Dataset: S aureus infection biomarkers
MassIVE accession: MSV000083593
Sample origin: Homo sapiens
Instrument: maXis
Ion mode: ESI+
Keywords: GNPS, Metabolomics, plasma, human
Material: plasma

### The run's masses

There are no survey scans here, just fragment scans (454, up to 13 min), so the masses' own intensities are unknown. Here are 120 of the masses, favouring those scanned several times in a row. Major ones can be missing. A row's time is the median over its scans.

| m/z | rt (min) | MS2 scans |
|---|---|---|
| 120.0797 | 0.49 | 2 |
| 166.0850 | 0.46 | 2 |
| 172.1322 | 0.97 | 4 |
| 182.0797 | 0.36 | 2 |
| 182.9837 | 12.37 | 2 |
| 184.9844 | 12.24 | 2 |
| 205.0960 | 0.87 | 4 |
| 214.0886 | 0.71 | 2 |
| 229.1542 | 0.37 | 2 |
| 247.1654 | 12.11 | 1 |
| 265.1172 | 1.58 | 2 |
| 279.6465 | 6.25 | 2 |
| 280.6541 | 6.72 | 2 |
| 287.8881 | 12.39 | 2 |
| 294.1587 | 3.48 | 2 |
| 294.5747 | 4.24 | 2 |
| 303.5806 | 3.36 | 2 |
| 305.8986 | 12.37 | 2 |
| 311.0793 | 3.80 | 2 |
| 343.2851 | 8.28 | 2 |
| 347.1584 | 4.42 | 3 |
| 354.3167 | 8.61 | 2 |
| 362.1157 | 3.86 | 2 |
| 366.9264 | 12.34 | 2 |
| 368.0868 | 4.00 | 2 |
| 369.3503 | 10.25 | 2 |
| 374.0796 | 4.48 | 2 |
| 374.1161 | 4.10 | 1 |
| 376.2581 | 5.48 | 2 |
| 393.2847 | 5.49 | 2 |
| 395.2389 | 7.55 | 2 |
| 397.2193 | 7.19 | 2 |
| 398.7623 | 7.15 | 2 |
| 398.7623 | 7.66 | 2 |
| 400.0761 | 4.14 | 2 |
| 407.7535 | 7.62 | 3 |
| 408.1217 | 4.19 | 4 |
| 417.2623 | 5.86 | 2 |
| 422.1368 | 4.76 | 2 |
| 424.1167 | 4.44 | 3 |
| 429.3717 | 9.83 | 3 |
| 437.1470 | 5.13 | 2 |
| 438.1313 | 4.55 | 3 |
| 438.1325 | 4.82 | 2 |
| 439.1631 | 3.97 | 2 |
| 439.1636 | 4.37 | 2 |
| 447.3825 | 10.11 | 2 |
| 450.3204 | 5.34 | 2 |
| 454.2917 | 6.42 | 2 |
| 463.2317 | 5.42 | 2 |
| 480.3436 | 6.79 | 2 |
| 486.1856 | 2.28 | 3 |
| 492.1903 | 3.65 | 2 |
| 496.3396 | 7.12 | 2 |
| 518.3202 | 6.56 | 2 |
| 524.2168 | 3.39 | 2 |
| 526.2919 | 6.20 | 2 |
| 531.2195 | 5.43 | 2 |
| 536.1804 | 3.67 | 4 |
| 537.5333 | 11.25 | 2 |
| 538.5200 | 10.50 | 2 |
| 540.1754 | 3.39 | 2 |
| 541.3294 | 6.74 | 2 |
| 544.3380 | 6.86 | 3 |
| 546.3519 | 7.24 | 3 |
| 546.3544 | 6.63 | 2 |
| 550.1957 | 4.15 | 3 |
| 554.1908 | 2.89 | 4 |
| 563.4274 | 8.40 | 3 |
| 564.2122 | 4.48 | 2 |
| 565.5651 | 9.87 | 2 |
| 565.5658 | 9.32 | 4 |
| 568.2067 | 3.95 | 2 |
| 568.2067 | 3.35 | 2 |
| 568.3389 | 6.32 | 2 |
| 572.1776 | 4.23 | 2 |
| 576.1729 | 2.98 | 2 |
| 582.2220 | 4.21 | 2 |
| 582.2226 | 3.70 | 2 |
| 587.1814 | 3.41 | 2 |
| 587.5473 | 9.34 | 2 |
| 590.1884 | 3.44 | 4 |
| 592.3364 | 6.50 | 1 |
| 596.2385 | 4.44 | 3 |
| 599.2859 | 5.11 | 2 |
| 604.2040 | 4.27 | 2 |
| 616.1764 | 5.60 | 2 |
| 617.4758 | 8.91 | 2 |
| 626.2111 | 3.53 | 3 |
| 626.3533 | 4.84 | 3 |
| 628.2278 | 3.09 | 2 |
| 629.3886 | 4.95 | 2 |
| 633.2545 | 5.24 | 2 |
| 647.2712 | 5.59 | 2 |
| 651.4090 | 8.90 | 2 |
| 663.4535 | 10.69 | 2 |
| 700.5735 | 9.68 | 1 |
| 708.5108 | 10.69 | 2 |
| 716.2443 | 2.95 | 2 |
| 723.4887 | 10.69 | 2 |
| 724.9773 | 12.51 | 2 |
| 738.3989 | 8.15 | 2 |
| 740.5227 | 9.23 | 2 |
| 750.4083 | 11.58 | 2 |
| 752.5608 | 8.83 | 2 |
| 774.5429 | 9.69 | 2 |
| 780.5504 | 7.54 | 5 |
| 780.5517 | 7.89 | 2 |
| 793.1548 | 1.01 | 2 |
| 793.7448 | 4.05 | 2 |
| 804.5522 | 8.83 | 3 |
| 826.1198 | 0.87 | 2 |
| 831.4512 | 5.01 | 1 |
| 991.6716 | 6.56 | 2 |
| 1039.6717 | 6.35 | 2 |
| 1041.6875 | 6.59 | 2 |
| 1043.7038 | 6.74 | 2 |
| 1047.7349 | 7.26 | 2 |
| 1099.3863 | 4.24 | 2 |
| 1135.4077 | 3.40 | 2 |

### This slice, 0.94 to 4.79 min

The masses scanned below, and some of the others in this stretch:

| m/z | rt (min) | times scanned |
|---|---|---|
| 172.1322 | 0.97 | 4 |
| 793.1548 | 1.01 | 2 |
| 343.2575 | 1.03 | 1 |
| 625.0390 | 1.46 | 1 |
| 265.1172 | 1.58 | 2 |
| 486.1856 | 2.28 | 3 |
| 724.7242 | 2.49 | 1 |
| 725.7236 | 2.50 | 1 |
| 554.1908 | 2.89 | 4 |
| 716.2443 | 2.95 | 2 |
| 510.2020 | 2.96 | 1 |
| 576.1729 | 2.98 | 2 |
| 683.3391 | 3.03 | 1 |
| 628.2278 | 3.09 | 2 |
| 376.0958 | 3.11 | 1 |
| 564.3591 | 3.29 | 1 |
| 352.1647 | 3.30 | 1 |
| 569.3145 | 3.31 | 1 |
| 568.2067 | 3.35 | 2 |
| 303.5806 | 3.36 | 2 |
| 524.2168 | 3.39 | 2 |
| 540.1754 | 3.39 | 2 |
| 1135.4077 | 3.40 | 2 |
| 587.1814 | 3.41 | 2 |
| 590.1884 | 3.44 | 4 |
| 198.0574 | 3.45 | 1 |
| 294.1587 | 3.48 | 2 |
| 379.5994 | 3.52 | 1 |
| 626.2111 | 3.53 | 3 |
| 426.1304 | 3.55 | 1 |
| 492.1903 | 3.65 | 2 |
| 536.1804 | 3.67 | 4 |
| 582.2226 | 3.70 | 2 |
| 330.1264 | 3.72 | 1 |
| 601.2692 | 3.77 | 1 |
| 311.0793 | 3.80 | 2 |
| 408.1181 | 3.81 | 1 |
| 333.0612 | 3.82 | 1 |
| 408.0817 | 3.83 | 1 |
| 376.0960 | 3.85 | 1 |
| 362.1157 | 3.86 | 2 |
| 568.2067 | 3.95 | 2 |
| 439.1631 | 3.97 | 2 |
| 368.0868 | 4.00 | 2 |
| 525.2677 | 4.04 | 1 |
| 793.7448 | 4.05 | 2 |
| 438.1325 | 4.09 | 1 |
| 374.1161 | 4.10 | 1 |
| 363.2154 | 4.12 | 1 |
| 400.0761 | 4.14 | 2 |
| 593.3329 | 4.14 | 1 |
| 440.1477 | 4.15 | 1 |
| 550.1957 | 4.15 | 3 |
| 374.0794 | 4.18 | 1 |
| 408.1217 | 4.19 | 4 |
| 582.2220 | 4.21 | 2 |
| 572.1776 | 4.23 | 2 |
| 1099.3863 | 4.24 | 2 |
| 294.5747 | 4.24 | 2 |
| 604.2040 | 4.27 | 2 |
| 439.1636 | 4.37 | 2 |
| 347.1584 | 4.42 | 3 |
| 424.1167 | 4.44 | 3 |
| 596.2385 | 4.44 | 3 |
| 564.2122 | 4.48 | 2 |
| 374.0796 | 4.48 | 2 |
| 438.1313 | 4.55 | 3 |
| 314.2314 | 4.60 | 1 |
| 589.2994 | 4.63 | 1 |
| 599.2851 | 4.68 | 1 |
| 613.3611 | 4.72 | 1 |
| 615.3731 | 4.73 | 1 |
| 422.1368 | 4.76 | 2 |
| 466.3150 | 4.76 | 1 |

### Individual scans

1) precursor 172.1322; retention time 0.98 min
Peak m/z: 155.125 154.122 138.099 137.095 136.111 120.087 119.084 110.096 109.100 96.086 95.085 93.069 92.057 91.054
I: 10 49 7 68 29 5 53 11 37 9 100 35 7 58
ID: C9H17NO2, seen as [M+H]+. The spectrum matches gabapentin, NCC1(CC(=O)O)CCCCC1 (MSI level 2). Stereochemistry is not determined. (Organic acids and derivatives / Carboxylic acids and derivatives).
Fragment ions: 91.054 C7H7+; 93.069 C7H9+; 95.085 C7H11+ (loss of C2H7NO2); 109.100 C8H13+ (loss of CH5NO2); 110.096 C7H12N+ (loss of C2H6O2); 119.084 C9H11+ (loss of 2 H2O + NH3); 136.111 C9H14N+ (loss of 2 H2O); 137.095 C9H13O+ (loss of H2O + NH3); 154.122 C9H16NO+ (loss of H2O)

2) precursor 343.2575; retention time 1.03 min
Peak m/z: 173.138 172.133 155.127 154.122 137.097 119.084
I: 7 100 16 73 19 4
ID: Appears at about the same time as scan 1, and the two masses fit one molecule, C9H17NO2, as [M+H]+ there and [2M+H]+ here. So this ion is probably C18H35N2O4+.
Fragment ions: 119.084 C9H11+; 154.122 C9H16NO+; 172.133 C9H18NO2+

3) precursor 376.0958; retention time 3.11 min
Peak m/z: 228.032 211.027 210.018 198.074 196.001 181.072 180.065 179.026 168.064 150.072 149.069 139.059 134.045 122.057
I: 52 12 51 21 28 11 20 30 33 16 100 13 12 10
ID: [M+H]+ of C17H17N3O5S; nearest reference COc1ccc2[nH]c(S(=O)Cc3ncc(C(=O)O)c(OC)c3C)nc2c1, or a close isomer.
Fragment ions: 134.045 C4H8NO4+; 149.069 C8H9N2O+; 168.064 C8H10NO3+; 179.026 C8H7N2OS+; 180.065 C9H10NO3+; 198.074 C9H12NO4+; 228.032 C9H10NO4S+

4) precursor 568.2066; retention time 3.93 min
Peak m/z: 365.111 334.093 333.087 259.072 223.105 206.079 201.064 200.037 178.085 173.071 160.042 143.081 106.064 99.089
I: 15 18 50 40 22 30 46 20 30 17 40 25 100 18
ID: Best ion formula, uncertain: C24H34N5O9S+. (p = 0.55).
Fragment ions: 106.064 C7H8N+; 143.081 C6H11N2O2+; 160.042 C6H10NO2S+; 173.071 C10H9N2O+; 178.085 C10H12NO2+

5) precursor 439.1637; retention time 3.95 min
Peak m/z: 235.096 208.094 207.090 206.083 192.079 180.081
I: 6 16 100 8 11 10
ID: [M+H]+ of C22H23ClN6O2; a weak lead is CC(O)CCc1nc(Cl)c(CO)n1Cc1ccc(-c2ccccc2-c2nn[nH]n2)cc1 or something close to it. (p = 0.52).
Fragment ions: 180.081 C13H10N+
Chance of each structure for C22H23ClN6O2 [M+H]+: 0.41 CC(O)CCc1nc(Cl)c(CO)n1Cc1ccc(-c2ccccc2-c2nn[nH]n2)cc1; 0.06 CCCC(O)c1nc(Cl)c(CO)n1Cc1ccc(-c2ccccc2-c2nn[nH]n2)cc1; 0.53 something else

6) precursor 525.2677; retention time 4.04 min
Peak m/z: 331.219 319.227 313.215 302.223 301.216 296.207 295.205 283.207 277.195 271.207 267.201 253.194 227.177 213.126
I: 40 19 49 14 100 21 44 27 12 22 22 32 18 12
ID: Likely formula C27H40O10 ([M+H]+, ion C27H41O10+). (p = 0.76). Likely class: Steroids and steroid derivatives.
Fragment ions: 213.126 C15H17O+; 227.177 C17H23+; 253.194 C19H25+; 277.195 C21H25+; 295.205 C21H27O+; 301.216 C20H29O2+; 313.215 C21H29O2+
Chance of each structure for C27H40O10 [M+H]+: 0.08 CC12CC(=O)C3C(CCC4CC(O)CCC43C)C1CCC2C(=O)COC1OC(C(=O)O)C(O)C(O)C1O; 0.07 CC12CC(=O)C3C(CCC4CC(OC5OC(C(=O)O)C(O)C(O)C5O)CCC43C)C1CCC2C(=O)CO; 0.03 CC12CCC(=O)CC1CCC1C2CCC2(C)C1CCC2(O)C(=O)COC1OC(C(=O)O)C(O)C(O)C1O (in silico); 0.82 something else

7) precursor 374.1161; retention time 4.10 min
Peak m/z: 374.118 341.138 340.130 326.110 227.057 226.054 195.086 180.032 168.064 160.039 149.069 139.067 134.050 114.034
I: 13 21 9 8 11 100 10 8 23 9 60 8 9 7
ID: [M+H]+ of C18H19N3O4S, probably COC(=O)c1cnc(CSc2nc3ccc(OC)cc3[nH]2)c(C)c1OC. (p = 0.72). Likely class: Benzimidazoles.
Fragment ions: 149.069 C8H9N2O+ (piece *c1nc2ccc(OC)cc2[nH]1); 160.039 C9H6NO2+; 168.064 C8H10NO3+; 180.032 C5H10NO4S+; 326.110 C17H16N3O4+ (loss of CH4S); 374.118 C18H20N3O4S+ precursor
Chance of each structure for C18H19N3O4S [M+H]+: 0.72 COC(=O)c1cnc(CSc2nc3ccc(OC)cc3[nH]2)c(C)c1OC; 0.28 something else

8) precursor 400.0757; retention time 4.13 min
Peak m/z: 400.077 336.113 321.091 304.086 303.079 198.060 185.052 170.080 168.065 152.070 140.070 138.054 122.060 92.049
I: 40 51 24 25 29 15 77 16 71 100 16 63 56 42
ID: [M+H]+ of C16H15F2N3O5S, probably COc1ccnc(CS(=O)(=O)c2nc3ccc(OC(F)F)cc3[nH]2)c1OC. (p = 0.80). Likely class: Benzimidazoles.
Fragment ions: 138.054 C7H8NO2+ (piece *c1nccc(OC)c1OC); 185.052 C8H7F2N2O+ (piece *c1nc2ccc(OC(F)F)cc2[nH]1); 304.086 C15H12F2N3O2+ (loss of CH4O3S); 336.113 C16H16F2N3O3+ (loss of O2S); 400.077 C16H16F2N3O5S+ precursor
Chance of each structure for C16H15F2N3O5S [M+H]+: 0.80 COc1ccnc(CS(=O)(=O)c2nc3ccc(OC(F)F)cc3[nH]2)c1OC; 0.20 something else

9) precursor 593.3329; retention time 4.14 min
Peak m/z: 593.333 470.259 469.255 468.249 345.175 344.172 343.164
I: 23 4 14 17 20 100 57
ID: Likely formula C33H44N4O6 ([M+H]+, ion C33H45N4O6+). (p = 0.74). Likely class: Tetrapyrroles and derivatives.
Fragment ions: 343.164 C19H23N2O4+; 344.172 C22H22N3O+; 469.255 C28H37O6+; 593.333 C33H45N4O6+ precursor
Chance of each structure for C33H44N4O6 [M+H]+: 0.16 CCC1=C(C)C(Cc2[nH]c(C=C3N=C(CC4NC(=O)C(C)C4CC)C(C)=C3CCC(=O)O)c(CCC(=O)O)c2C)NC1=O (in silico); 0.84 something else

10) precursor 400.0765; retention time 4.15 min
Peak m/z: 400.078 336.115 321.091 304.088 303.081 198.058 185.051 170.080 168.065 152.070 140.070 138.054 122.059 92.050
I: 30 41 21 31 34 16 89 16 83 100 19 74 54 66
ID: [M+H]+ of C16H15F2N3O5S, probably COc1ccnc(CS(=O)(=O)c2nc3ccc(OC(F)F)cc3[nH]2)c1OC. (p = 0.80). Likely class: Benzimidazoles.
Fragment ions: 336.115 C16H16F2N3O3+ (loss of O2S); 400.078 C16H16F2N3O5S+ precursor
Chance of each structure for C16H15F2N3O5S [M+H]+: 0.80 COc1ccnc(CS(=O)(=O)c2nc3ccc(OC(F)F)cc3[nH]2)c1OC; 0.20 something else

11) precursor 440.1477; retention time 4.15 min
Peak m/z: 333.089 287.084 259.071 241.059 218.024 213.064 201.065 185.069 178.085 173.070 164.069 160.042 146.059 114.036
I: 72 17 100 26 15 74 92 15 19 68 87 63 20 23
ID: Tentative formulas, best first: C19H26N3O7S+ 0.28.

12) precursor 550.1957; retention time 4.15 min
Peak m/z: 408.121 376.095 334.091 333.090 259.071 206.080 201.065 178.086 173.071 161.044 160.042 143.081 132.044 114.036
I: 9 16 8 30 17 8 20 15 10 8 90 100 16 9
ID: [M+H]+ of C24H31N5O8S; a weak lead is CCN1CCN(C(=O)NC(C(=O)NC(C(=O)OC)C2NC(C(=O)O)C(C)(C)S2)c2ccccc2)C(=O)C1=O or something close to it. (p = 0.64). Likely class: Carboxylic acids and derivatives.
Fragment ions: 114.036 C5H8NS+; 132.044 C8H6NO+; 143.081 C6H11N2O2+; 160.042 C6H10NO2S+; 173.071 C10H9N2O+; 178.086 C10H12NO2+; 206.080 C11H12NO3+

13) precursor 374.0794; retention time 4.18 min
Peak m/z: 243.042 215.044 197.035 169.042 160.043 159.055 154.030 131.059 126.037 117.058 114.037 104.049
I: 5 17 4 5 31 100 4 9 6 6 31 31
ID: Tentative formulas, best first: C17H16N3O5S+ 0.52. The first would be C17H15N3O5S as [M+H]+. Under C17H16N3O5S+: fragments: 243.042 C9H11N2O4S+, 215.044 C11H7N2O3+, 169.042 C7H9N2OS+, 160.043 C6H10NO2S+, 159.055 C9H7N2O+, 154.030 C7H8NOS+, 131.059 C8H7N2+, 126.037 C6H8NS+, 114.037 C5H8NS+, 104.049 C7H6N+.

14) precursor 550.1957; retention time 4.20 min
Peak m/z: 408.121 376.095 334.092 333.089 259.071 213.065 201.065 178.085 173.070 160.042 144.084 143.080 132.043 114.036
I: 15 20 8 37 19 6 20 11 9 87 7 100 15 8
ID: [M+H]+ of C24H31N5O8S; a weak lead is CCN1CCN(C(=O)NC(C(=O)NC(C(=O)OC)C2NC(C(=O)O)C(C)(C)S2)c2ccccc2)C(=O)C1=O or something close to it. (p = 0.64). Likely class: Carboxylic acids and derivatives.
Fragment ions: 114.036 C5H8NS+; 132.043 C8H6NO+; 143.080 C6H11N2O2+; 160.042 C6H10NO2S+; 173.070 C10H9N2O+; 178.085 C10H12NO2+

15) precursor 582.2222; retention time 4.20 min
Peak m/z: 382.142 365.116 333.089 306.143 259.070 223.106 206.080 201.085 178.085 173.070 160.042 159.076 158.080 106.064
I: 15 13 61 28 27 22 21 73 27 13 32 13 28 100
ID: Best ion formula, uncertain: C25H36N5O9S+. (p = 0.69).
Fragment ions: 106.064 C7H8N+; 158.080 C7H12NO3+; 159.076 C6H11N2O3+; 160.042 C6H10NO2S+; 173.070 C10H9N2O+; 178.085 C10H12NO2+; 201.085 C8H13N2O4+; 206.080 C11H12NO3+; 223.106 C11H15N2O3+; 306.143 C15H20N3O4+

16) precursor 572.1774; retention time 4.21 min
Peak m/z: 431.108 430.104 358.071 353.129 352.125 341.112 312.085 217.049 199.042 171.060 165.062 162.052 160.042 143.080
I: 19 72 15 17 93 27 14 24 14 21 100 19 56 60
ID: Elutes with scan 12, and the two masses fit one molecule, C24H31N5O8S, as [M+H]+ there and [M+Na]+ here. [M+Na]+ of C24H31N5O8S; a weak lead is CCN1CCN(C(=O)NC(C(=O)NC(C(=O)OC)C2NC(C(=O)O)C(C)(C)S2)c2ccccc2)C(=O)C1=O or something close to it. (p = 0.54).
Fragment ions: 143.080 C6H11N2O2+; 162.052 C7H9NNaO2+; 171.060 C3H11N2O6+

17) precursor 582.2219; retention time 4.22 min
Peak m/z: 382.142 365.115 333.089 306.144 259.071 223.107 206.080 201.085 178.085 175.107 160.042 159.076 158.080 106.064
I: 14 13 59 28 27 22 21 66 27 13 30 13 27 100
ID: Best ion formula, uncertain: C25H36N5O9S+. (p = 0.69).
Fragment ions: 106.064 C7H8N+; 158.080 C7H12NO3+; 159.076 C6H11N2O3+; 160.042 C6H10NO2S+; 175.107 C7H15N2O3+; 178.085 C10H12NO2+; 201.085 C8H13N2O4+; 206.080 C11H12NO3+; 223.107 C11H15N2O3+; 365.115 C17H21N2O5S+

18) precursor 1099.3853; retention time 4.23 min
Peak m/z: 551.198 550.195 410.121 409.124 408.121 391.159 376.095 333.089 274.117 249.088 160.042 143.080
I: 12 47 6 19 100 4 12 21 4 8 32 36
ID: Best ion formula, uncertain: C48H63N10O16S2+. (p = 0.73).
Fragment ions: 143.080 C6H11N2O2+; 160.042 C6H10NO2S+

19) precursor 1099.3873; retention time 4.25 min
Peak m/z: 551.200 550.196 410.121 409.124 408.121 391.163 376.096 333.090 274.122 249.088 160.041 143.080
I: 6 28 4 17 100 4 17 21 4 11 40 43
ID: Best ion formula, uncertain: C48H63N10O16S2+. (p = 0.73).
Fragment ions: 143.080 C6H11N2O2+; 160.041 C6H10NO2S+

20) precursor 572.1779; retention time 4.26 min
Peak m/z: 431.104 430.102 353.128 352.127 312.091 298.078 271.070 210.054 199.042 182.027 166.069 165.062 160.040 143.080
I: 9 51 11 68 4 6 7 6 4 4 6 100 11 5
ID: Elutes with scan 12, and the two masses fit one molecule, C24H31N5O8S, as [M+H]+ there and [M+Na]+ here. [M+Na]+ of C24H31N5O8S; a weak lead is CCN1CCN(C(=O)NC(C(=O)NC(C(=O)OC)C2NC(C(=O)O)C(C)(C)S2)c2ccccc2)C(=O)C1=O or something close to it. (p = 0.55).
Fragment ions: 143.080 C6H11N2O2+; 165.062 C6H10N2NaO2+

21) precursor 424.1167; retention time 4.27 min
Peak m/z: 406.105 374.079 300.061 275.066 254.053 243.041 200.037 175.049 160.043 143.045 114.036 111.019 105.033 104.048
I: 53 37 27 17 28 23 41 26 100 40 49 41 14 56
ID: Likely formula C18H21N3O7S ([M+H]+, ion C18H22N3O7S+). (p = 0.89).
Fragment ions: 104.048 C7H6N+; 105.033 C7H5O+; 111.019 C4H3N2O2+; 114.036 C5H8NS+; 143.045 C5H7N2O3+; 160.043 C6H10NO2S+; 175.049 C9H7N2O2+; 200.037 C8H10NO3S+; 254.053 C13H8N3O3+; 374.079 C17H16N3O5S+; 406.105 C18H20N3O6S+ (loss of H2O)

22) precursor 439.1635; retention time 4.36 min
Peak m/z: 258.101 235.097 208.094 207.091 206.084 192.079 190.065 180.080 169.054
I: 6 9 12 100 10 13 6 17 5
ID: [M+H]+ of C22H23ClN6O2; a weak lead is CC(O)CCc1nc(Cl)c(CO)n1Cc1ccc(-c2ccccc2-c2nn[nH]n2)cc1 or something close to it. (p = 0.52).
Fragment ions: 180.080 C13H10N+; 190.065 C14H8N+
Chance of each structure for C22H23ClN6O2 [M+H]+: 0.41 CC(O)CCc1nc(Cl)c(CO)n1Cc1ccc(-c2ccccc2-c2nn[nH]n2)cc1; 0.06 CCCC(O)c1nc(Cl)c(CO)n1Cc1ccc(-c2ccccc2-c2nn[nH]n2)cc1; 0.53 something else

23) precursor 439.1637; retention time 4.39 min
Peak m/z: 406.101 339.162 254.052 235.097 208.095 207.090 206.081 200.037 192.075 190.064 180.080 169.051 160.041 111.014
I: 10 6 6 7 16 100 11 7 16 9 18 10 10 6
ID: [M+H]+ of C22H23ClN6O2; a weak lead is CC(O)CCc1nc(Cl)c(CO)n1Cc1ccc(-c2ccccc2-c2nn[nH]n2)cc1 or something close to it. (p = 0.50). Likely class: Azoles.
Fragment ions: 180.080 C13H10N+; 190.064 C14H8N+; 192.075 C9H10N3O2+; 207.090 C14H11N2+
Chance of each structure for C22H23ClN6O2 [M+H]+: 0.34 CC(O)CCc1nc(Cl)c(CO)n1Cc1ccc(-c2ccccc2-c2nn[nH]n2)cc1; 0.29 CCCCc1nc(Cl)c(C(O)O)n1Cc1ccc(-c2ccccc2-c2nn[nH]n2)cc1; 0.10 CCCC(O)c1nc(Cl)c(CO)n1Cc1ccc(-c2ccccc2-c2nn[nH]n2)cc1; 0.27 something else

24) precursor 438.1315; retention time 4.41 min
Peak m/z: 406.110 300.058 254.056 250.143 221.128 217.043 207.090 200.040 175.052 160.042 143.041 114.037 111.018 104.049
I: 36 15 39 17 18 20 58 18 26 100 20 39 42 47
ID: Likely formula C19H23N3O7S ([M+H]+, ion C19H24N3O7S+). A better scan would help confirm this. (p = 0.80).
Fragment ions: 104.049 C7H6N+; 111.018 C4H3N2O2+; 114.037 C5H8NS+; 160.042 C6H10NO2S+; 207.090 C14H11N2+; 221.128 C12H17N2O2+; 250.143 C14H20NO3+; 300.058 C14H10N3O5+

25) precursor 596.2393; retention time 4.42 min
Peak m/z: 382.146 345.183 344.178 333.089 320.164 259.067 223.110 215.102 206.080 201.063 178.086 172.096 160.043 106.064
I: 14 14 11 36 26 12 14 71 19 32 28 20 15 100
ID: Low-mass fragments fit 106.064 C7H8N+.

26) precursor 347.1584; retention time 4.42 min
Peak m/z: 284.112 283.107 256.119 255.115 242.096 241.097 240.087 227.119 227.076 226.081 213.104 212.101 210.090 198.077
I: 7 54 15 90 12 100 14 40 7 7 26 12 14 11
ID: Likely formula C18H22N2O5 ([M+H]+, ion C18H23N2O5+).

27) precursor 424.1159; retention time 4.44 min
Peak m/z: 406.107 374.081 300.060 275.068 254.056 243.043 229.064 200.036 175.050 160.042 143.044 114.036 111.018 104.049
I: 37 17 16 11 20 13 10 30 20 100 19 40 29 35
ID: Likely formula C18H21N3O7S ([M+H]+, ion C18H22N3O7S+). (p = 0.88).
Fragment ions: 104.049 C7H6N+; 111.018 C4H3N2O2+; 114.036 C5H8NS+; 143.044 C5H7N2O3+; 160.042 C6H10NO2S+; 175.050 C9H7N2O2+; 200.036 C8H10NO3S+; 275.068 C10H15N2O5S+; 300.060 C14H10N3O5+; 406.107 C18H20N3O6S+ (loss of H2O)

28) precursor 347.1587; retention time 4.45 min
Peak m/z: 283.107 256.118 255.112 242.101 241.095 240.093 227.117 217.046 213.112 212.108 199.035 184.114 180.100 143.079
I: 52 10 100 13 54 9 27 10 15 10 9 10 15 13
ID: Best ion formula, uncertain: C18H23N2O5+. (p = 0.59).
Fragment ions: 143.079 C6H11N2O2+; 180.100 C10H14NO2+; 199.035 C7H7N2O5+; 213.112 C11H17O4+; 227.117 C14H15N2O+; 241.095 C14H13N2O2+; 255.112 C15H15N2O2+ (loss of C3H8O3); 283.107 C16H15N2O3+
Chance of each structure for C18H22N2O5 [M+H]+: 0.21 CCOC(=O)C1C(c2ccc(OC)cc2)c2c([nH][nH]c2=O)CC1(C)O; 0.12 CCOC(=O)C1C(c2ccc(OC)cc2)C2C(=O)NN=C2CC1(C)O; 0.09 CCOC(=O)C1C(c2cccc(OC)c2)c2c([nH][nH]c2=O)CC1(C)O; 0.07 CCOC(=O)C1C(c2ccccc2OC)c2c([nH][nH]c2=O)CC1(C)O; 0.51 something else

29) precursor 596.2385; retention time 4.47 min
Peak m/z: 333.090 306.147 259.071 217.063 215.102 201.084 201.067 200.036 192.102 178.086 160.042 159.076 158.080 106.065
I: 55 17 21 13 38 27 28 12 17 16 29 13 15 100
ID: Low-mass fragments fit 106.065 C7H8N+.

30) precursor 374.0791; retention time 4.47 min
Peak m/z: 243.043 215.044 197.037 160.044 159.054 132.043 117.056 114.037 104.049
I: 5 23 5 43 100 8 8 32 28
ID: Precursor ion composition C15H15F3N3O3S+; no structure assigned.
Fragment ions: 114.037 C5H8NS+; 132.043 C8H6NO+

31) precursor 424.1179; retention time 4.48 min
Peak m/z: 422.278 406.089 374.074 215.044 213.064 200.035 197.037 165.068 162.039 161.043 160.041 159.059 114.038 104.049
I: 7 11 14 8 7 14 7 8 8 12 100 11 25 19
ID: Likely formula C18H21N3O7S ([M+H]+, ion C18H22N3O7S+). A better scan would help confirm this. (p = 0.81).
Fragment ions: 104.049 C7H6N+; 160.041 C6H10NO2S+; 162.039 C5H8NO5+; 200.035 C8H10NO3S+; 213.064 C12H9N2O2+; 215.044 C11H7N2O3+

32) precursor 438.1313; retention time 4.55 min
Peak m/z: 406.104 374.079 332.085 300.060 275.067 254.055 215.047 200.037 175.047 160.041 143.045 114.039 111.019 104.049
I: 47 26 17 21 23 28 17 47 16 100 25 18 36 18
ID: Likely formula C19H23N3O7S ([M+H]+, ion C19H24N3O7S+). (p = 0.87).
Fragment ions: 104.049 C7H6N+; 111.019 C4H3N2O2+; 143.045 C5H7N2O3+; 160.041 C6H10NO2S+; 200.037 C8H10NO3S+; 254.055 C13H8N3O3+; 300.060 C14H10N3O5+; 332.085 C15H14N3O6+; 374.079 C17H16N3O5S+; 406.104 C18H20N3O6S+ (loss of CH4O)

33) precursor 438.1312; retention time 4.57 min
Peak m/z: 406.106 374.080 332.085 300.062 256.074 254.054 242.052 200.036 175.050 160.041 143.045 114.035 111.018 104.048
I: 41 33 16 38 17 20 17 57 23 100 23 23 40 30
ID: Likely formula C19H23N3O7S ([M+H]+, ion C19H24N3O7S+). (p = 0.87).
Fragment ions: 104.048 C7H6N+; 111.018 C4H3N2O2+; 143.045 C5H7N2O3+; 160.041 C6H10NO2S+; 175.050 C9H7N2O2+; 200.036 C8H10NO3S+; 254.054 C13H8N3O3+; 300.062 C11H14N3O5S+; 332.085 C15H14N3O6+; 374.080 C17H16N3O5S+; 406.106 C18H20N3O6S+ (loss of CH4O)

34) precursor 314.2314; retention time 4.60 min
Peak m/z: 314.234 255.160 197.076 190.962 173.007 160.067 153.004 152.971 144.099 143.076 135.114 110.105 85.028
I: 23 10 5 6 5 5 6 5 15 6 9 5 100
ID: Ion formula C17H32NO4+; adduct and structure open. A better scan would help confirm this. (p = 0.93).
Fragment ions: 85.028 C4H5O2+; 314.234 C17H32NO4+ precursor

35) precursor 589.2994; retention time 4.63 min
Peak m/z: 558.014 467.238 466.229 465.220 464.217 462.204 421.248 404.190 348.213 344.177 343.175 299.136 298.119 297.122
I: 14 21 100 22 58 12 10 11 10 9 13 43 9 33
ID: Likely formula C33H40N4O6 ([M+H]+, ion C33H41N4O6+). (p = 0.73). Likely class: Tetrapyrroles and derivatives.
Fragment ions: 297.122 C17H17N2O3+; 299.136 C17H19N2O3+; 343.175 C18H23N4O3+; 344.177 C15H26N3O6+; 462.204 C31H28NO3+; 466.229 C26H32N3O5+
Chance of each structure for C33H40N4O6 [M+H]+: 0.44 CCC1=C(C)C(C=c2[nH]c(=Cc3[nH]c(CC4NC(=O)C(C)=C4CC)c(C)c3CCC(=O)O)c(CCC(=O)O)c2C)=NC1=O; 0.56 something else

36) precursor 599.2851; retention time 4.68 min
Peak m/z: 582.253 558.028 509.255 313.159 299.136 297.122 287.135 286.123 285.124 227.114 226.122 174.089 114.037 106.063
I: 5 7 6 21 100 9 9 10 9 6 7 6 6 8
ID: Best ion formula, uncertain: C34H39N4O6+. (p = 0.88).
Fragment ions: 106.063 C7H8N+; 226.122 C15H16NO+; 227.114 C9H15N4O3+; 286.123 C20H16NO+; 297.122 C17H17N2O3+; 299.136 C17H19N2O3+; 313.159 C23H21O+; 509.255 C31H33N4O3+ (loss of C3H6O3); 582.253 C34H36N3O6+ (loss of NH3)
Chance of each structure for C34H38N4O6 [M+H]+: 0.18 CN1CCC23c4c5ccc(O)c4OC2C(=NN=C2CCC4(O)C6Cc7ccc(O)c8c7C4(CCN6C)C2O8)CCC3(O)C1C5; 0.07 C=CC1=C(C)C(=O)NC1=Cc1[nH]c(Cc2[nH]c(C=C3NC(=O)C(C)=C3C=C)c(C)c2CCC(=O)OC)c(CCC(=O)O)c1C; 0.04 C=CC1=C(C)C(=Cc2[nH]c(CC3=C(CCCC(=O)O)C4(C)CC=C5C(=CC4=N3)NC(=O)C5C)c(CCC(=O)O)c2C)NC1=O (in silico); 0.04 C=CC1=C(C)C(=Cc2[nH]c(Cc3[nH]c(C=C4NC(=O)C(C)=C4C=C)c(C)c3CCC(=O)OC)c(CCC(=O)O)c2C)NC1=O; 0.67 something else

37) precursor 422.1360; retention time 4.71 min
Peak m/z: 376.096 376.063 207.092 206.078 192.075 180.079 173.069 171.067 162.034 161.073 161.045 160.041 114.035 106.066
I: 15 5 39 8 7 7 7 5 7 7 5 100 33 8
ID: Likely formula C19H23N3O6S ([M+H]+, ion C19H24N3O6S+). (p = 0.93). Likely class: Peptidomimetics.
Fragment ions: 114.035 C5H8NS+; 160.041 C6H10NO2S+; 161.073 C6H13N2OS+; 173.069 C10H9N2O+; 192.075 C9H10N3O2+; 206.078 C11H12NO3+; 207.092 C14H11N2+; 376.096 C17H18N3O5S+ (loss of C2H6O)
Chance of each structure for C19H23N3O6S [M+H]+: 0.14 CCOC(=O)NC(C(=O)NC1C(=O)N2C1SC(C)(C)C2C(=O)O)c1ccccc1 (in silico); 0.10 CC(=O)OCOC(=O)C1N2C(=O)C(NC(=O)C(N)c3ccccc3)C2SC1(C)C; 0.05 CCOC(=O)C(NC(=O)C(N=C=O)c1ccccc1)C1NC(C(=O)O)C(C)(C)S1 (in silico); 0.71 something else

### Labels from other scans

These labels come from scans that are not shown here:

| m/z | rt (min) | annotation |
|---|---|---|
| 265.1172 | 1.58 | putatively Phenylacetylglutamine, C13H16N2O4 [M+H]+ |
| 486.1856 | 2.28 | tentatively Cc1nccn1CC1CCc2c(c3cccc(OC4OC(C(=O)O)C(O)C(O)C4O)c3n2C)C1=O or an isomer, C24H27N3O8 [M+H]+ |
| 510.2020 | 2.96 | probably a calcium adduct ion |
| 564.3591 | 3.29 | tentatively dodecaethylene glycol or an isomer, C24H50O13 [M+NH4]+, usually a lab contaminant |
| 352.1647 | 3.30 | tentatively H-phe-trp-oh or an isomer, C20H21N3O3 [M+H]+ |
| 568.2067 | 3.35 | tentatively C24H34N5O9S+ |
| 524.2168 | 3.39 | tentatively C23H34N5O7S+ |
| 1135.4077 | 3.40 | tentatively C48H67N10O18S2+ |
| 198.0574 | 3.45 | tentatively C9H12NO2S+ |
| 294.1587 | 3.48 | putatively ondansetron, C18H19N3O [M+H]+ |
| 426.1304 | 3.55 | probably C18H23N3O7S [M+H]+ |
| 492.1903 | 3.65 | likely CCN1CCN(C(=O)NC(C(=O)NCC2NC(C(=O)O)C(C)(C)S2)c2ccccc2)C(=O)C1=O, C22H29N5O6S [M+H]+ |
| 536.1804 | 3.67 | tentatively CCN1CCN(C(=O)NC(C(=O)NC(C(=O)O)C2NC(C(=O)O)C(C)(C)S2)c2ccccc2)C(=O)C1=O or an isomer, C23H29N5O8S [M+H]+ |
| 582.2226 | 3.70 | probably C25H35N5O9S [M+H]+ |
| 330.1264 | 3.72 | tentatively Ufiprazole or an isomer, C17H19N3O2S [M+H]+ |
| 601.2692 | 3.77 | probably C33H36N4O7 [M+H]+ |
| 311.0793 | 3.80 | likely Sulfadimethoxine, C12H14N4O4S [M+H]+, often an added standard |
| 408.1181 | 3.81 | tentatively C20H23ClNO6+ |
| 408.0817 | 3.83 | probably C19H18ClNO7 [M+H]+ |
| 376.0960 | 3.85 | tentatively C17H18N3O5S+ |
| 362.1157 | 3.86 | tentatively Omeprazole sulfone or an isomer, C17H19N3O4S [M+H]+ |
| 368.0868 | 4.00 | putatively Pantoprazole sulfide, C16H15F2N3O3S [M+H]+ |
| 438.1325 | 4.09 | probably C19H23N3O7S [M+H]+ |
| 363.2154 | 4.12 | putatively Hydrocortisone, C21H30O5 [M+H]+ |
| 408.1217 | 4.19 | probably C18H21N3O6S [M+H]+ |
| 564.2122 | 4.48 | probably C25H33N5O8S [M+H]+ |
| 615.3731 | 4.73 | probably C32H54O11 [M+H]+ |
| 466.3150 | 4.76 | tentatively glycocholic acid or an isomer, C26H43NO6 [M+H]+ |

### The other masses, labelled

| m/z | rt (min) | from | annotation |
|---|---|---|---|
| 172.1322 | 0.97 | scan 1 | putatively gabapentin, C9H17NO2 [M+H]+ |
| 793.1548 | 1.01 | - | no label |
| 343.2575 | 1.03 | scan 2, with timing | probably [2M+H]+ of the molecule that gives 172.1322 (putatively gabapentin) |
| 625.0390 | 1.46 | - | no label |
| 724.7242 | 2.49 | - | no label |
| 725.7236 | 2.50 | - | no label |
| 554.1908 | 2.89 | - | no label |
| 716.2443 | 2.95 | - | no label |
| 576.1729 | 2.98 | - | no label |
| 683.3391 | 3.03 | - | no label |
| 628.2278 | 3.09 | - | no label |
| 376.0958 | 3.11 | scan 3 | tentatively COc1ccc2[nH]c(S(=O)Cc3ncc(C(=O)O)c(OC)c3C)nc2c1 or an isomer, C17H17N3O5S [M+H]+ |
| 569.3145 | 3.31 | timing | probably [M+Na]+ of the molecule that gives 564.3591 (tentatively dodecaethylene glycol or an isomer), usually a lab contaminant |
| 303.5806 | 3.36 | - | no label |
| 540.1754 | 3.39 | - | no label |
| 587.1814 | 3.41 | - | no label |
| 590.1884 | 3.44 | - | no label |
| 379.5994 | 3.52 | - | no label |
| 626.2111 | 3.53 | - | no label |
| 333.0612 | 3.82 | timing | probably [M+Na]+ of the molecule that gives 311.0793 (likely Sulfadimethoxine), often an added standard |
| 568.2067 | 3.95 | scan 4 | tentatively C24H34N5O9S+ |
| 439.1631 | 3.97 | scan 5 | tentatively CC(O)CCc1nc(Cl)c(CO)n1Cc1ccc(-c2ccccc2-c2nn[nH]n2)cc1 or an isomer, C22H23ClN6O2 [M+H]+ |
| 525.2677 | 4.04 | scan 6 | probably C27H40O10 [M+H]+ |
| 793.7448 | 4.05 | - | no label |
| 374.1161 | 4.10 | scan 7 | likely COC(=O)c1cnc(CSc2nc3ccc(OC)cc3[nH]2)c(C)c1OC, C18H19N3O4S [M+H]+ |
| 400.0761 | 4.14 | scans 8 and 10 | likely COc1ccnc(CS(=O)(=O)c2nc3ccc(OC(F)F)cc3[nH]2)c1OC, C16H15F2N3O5S [M+H]+ |
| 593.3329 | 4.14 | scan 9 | probably C33H44N4O6 [M+H]+ |
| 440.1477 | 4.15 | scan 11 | no label |
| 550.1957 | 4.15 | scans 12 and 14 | tentatively CCN1CCN(C(=O)NC(C(=O)NC(C(=O)OC)C2NC(C(=O)O)C(C)(C)S2)c2ccccc2)C(=O)C1=O or an isomer, C24H31N5O8S [M+H]+ |
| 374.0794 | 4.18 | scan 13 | no label |
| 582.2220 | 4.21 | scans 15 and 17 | tentatively C25H36N5O9S+ |
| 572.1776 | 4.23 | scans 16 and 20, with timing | probably [M+Na]+ of the molecule that gives 550.1957 (C24H31N5O8S) |
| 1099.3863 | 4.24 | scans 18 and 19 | tentatively C48H63N10O16S2+ |
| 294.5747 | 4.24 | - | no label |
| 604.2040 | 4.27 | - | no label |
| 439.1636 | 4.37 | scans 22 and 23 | tentatively CC(O)CCc1nc(Cl)c(CO)n1Cc1ccc(-c2ccccc2-c2nn[nH]n2)cc1 or an isomer, C22H23ClN6O2 [M+H]+ |
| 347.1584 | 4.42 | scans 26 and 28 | probably C18H22N2O5 [M+H]+ |
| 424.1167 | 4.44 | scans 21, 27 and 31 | probably C18H21N3O7S [M+H]+ |
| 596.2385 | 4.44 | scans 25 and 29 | no label |
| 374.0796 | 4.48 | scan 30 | C15H15F3N3O3S+ |
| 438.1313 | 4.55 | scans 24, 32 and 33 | probably C19H23N3O7S [M+H]+ |
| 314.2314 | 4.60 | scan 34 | probably C17H32NO4+ |
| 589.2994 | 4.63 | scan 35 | probably C33H40N4O6 [M+H]+ |
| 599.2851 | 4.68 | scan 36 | tentatively C34H39N4O6+ |
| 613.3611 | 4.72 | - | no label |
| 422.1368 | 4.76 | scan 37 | probably C19H23N3O6S [M+H]+ |

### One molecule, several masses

- At 0.97 min, 2 masses probably come from one molecule, putatively gabapentin (C9H17NO2): 172.1322 [M+H]+ and 343.2575 [2M+H]+.
- At 3.29 min, 2 masses probably come from one molecule, tentatively dodecaethylene glycol or an isomer (C24H50O13), usually a lab contaminant: 564.3591 [M+NH4]+ and 569.3145 [M+Na]+.
- At 3.80 min, 2 masses probably come from one molecule, likely Sulfadimethoxine (C12H14N4O4S), often an added standard: 311.0793 [M+H]+ and 333.0612 [M+Na]+.
- At 4.15 min, 2 masses probably come from one molecule, tentatively CCN1CCN(C(=O)NC(C(=O)NC(C(=O)OC)C2NC(C(=O)O)C(C)(C)S2)c2ccccc2)C(=O)C1=O or an isomer (C24H31N5O8S): 550.1957 [M+H]+ and 572.1776 [M+Na]+.